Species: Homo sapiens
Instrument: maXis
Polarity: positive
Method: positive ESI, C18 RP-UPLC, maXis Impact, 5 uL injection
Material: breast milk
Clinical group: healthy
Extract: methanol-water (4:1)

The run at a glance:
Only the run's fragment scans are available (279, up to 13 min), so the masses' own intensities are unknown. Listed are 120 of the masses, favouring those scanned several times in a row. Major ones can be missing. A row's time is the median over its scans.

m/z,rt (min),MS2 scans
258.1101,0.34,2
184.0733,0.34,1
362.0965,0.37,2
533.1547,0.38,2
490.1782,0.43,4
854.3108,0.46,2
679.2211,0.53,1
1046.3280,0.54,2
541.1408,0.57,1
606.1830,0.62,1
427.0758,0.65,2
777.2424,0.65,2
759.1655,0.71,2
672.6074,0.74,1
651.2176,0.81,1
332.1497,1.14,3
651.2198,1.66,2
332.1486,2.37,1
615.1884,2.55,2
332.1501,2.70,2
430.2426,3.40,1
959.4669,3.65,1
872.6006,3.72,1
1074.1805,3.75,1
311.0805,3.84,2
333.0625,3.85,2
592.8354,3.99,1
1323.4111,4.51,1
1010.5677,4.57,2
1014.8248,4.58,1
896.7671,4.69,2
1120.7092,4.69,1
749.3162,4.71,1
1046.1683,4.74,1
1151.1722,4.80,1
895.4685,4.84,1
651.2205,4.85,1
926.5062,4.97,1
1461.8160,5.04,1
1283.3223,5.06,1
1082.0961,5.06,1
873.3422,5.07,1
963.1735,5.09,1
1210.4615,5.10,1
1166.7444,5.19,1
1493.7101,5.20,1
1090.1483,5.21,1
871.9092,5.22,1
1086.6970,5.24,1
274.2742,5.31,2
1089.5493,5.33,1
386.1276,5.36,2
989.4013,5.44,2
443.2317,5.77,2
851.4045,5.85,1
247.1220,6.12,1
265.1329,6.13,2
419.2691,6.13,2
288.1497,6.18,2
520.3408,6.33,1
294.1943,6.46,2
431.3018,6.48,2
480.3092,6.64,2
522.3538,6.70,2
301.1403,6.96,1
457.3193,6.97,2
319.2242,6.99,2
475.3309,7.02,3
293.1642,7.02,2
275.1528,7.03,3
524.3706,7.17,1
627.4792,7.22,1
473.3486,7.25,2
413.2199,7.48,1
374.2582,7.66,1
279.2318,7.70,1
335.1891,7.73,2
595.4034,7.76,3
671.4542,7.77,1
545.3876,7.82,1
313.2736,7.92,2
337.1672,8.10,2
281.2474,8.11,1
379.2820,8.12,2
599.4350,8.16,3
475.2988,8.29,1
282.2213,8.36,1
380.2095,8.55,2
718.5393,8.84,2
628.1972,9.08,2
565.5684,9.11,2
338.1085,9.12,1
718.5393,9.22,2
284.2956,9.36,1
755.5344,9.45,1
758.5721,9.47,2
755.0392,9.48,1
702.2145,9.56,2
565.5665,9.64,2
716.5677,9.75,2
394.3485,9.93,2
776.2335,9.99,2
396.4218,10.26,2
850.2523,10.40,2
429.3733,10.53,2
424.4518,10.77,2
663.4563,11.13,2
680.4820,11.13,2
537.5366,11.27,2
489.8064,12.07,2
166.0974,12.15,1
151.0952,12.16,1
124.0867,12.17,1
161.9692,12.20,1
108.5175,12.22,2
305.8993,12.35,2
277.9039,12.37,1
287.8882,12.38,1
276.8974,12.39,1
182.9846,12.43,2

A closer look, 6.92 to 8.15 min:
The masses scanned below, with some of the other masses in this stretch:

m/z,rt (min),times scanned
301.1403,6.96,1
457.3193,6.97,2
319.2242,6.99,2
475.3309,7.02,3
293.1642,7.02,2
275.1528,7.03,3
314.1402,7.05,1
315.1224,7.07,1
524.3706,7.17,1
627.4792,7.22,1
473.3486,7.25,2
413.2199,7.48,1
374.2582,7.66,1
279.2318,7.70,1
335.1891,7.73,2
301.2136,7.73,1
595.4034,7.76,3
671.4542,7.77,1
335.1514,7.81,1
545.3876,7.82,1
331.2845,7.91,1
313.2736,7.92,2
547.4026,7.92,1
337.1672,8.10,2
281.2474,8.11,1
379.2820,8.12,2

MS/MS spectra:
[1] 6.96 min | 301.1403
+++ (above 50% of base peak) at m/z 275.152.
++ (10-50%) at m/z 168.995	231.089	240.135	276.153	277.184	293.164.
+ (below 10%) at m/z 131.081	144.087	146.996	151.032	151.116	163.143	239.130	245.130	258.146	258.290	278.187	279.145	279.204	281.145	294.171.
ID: Ion formula C16H22NaO4+; adduct and structure open. This ion alone may not settle the call. Some main peaks are unassigned, so the spectrum may be mixed.

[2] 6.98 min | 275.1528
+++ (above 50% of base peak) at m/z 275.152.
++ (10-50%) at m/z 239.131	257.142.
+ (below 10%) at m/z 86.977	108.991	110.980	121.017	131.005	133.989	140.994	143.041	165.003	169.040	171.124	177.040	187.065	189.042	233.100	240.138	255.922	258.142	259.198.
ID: Neutral losses: H2O to 257.142, 2 H2O to 239.131. Formula: undetermined. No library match.

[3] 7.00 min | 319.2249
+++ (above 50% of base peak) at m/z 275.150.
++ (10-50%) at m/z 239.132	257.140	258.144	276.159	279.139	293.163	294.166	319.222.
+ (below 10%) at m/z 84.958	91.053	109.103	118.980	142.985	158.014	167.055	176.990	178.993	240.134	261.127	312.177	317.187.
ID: Best ion formula, uncertain: C18H32NaO3+. This ion alone may not settle the call. Some main peaks are unassigned, so the spectrum may be mixed.

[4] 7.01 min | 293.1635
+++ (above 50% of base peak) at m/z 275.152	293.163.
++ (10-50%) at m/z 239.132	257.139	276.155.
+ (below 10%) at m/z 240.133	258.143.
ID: Neutral losses: H2O to 275.152, 3 H2O to 239.132. Formula: undetermined. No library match.

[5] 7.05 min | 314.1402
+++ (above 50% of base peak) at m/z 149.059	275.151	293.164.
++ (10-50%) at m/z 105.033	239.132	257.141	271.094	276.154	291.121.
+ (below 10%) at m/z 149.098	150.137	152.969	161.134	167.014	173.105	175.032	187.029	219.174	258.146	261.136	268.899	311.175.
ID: Best ion formula, uncertain: C18H20NO4+. This scan alone may not settle the call. Some main peaks are unassigned, so the spectrum may be mixed.

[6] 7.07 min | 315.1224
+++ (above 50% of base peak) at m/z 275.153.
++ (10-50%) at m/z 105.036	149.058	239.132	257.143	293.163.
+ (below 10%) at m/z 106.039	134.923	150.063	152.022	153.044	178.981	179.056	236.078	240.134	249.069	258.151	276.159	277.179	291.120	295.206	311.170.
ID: Best ion formula, uncertain: C18H19O5+. This scan alone may not settle the call. Some main peaks are unassigned, so the spectrum may be mixed.

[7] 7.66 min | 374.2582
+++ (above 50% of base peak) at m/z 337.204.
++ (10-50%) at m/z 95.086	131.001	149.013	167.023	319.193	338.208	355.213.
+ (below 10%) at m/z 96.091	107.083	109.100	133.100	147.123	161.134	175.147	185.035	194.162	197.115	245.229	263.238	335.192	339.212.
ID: Fragments with one fitting formula: 109.100 C8H13+, 95.086 C7H11+. Formula: undetermined. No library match.

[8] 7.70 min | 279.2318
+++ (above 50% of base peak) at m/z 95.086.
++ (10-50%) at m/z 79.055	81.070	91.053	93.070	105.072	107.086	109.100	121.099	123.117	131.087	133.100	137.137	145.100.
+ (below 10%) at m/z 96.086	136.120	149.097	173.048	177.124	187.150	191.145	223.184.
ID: Ion formula C18H31O2+; adduct and structure open. This scan alone may not settle the call. (p = 0.98).
Fragment ions: 149.097 C10H13O+ (loss of C8H18O); 145.100 C11H13+; 123.117 C9H15+ (loss of C9H16O2); 107.086 C8H11+ (loss of C10H20O2); 95.086 C7H11+ (loss of C11H20O2); 93.070 C7H9+ (loss of C11H22O2); 81.070 C6H9+ (loss of C12H22O2); 79.055 C6H7+

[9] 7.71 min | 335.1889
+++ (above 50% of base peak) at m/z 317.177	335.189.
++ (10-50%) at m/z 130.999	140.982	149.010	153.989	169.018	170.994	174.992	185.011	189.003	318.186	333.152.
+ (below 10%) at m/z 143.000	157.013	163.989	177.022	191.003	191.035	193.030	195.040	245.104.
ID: Neutral losses: H2O to 317.177. Ranked ion formulas (unconfirmed): C16H31O5S+, score 0.13. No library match.

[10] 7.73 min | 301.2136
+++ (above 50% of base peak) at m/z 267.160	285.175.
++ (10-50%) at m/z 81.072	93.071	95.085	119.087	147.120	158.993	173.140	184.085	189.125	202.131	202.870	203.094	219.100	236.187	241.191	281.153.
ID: Best ion formula, uncertain: C18H30NaO2+. This scan alone may not settle the call. Some main peaks are unassigned, so the spectrum may be mixed.

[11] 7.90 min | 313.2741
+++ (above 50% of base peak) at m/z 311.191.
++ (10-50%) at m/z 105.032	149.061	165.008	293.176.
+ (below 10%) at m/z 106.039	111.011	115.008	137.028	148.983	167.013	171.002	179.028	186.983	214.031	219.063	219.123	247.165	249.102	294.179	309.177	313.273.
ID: Best ion formula, uncertain: C19H37O3+. This ion alone may not settle the call. Some main peaks are unassigned, so the spectrum may be mixed.

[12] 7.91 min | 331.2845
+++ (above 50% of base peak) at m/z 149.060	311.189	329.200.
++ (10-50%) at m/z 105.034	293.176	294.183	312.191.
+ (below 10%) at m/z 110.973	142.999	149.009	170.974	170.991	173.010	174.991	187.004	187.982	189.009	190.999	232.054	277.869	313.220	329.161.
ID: Ion formula C19H39O4+; adduct and structure open. This scan alone may not settle the call. Some main peaks are unassigned, so the spectrum may be mixed.

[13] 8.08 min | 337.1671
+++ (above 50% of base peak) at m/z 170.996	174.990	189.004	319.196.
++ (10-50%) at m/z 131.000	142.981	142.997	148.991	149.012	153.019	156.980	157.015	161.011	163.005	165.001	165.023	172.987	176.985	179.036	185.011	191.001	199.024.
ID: Reads as metal adduct ion. (p = 0.71)

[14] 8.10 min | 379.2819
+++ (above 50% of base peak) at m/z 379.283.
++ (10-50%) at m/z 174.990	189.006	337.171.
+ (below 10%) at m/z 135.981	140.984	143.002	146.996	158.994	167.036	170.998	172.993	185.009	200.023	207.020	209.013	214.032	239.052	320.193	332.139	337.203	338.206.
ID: Best ion formula, uncertain: C21H40NaO4+. This ion alone may not settle the call.

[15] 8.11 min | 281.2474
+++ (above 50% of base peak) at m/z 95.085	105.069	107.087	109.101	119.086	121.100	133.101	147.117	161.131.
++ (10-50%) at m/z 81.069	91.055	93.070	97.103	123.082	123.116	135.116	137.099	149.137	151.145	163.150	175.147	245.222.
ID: Ion C18H33O2+, likely [M+H]+ of C18H32O2; structure open. (p = 0.80).
Fragment ions: 147.117 C11H15+; 135.116 C10H15+ (loss of C8H18O2); 133.101 C10H13+; 123.116 C9H15+ (loss of C9H18O2); 119.086 C9H11+; 109.101 C8H13+ (loss of C10H20O2); 105.069 C8H9+; 95.085 C7H11+ (loss of C11H22O2); 93.070 C7H9+ (loss of C11H24O2); 91.055 C7H7+; 81.069 C6H9+

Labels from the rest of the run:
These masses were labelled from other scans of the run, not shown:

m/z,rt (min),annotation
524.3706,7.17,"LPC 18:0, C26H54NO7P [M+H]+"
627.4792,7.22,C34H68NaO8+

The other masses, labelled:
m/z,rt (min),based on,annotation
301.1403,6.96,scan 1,probably C16H22NaO4+ (the spectrum may be mixed)
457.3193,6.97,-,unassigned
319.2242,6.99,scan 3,tentatively C18H32NaO3+ (the spectrum may be mixed)
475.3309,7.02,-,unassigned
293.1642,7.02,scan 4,unassigned
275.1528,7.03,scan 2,unassigned
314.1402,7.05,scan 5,tentatively C18H20NO4+ (the spectrum may be mixed)
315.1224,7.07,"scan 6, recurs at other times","tentatively C18H19O5+ (the spectrum may be mixed) (perhaps background, or a peak's tail)"
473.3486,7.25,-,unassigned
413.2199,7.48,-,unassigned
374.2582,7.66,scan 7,unassigned
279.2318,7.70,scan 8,probably C18H31O2+
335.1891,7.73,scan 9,unassigned
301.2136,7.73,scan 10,tentatively C18H30NaO2+ (the spectrum may be mixed)
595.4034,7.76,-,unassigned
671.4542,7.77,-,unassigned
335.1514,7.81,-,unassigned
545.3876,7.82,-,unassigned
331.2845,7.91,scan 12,probably C19H39O4+ (the spectrum may be mixed)
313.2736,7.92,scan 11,tentatively C19H37O3+ (the spectrum may be mixed)
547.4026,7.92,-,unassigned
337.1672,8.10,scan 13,probably a metal adduct ion
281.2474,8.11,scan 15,probably C18H32O2 [M+H]+
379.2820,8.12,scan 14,tentatively C21H40NaO4+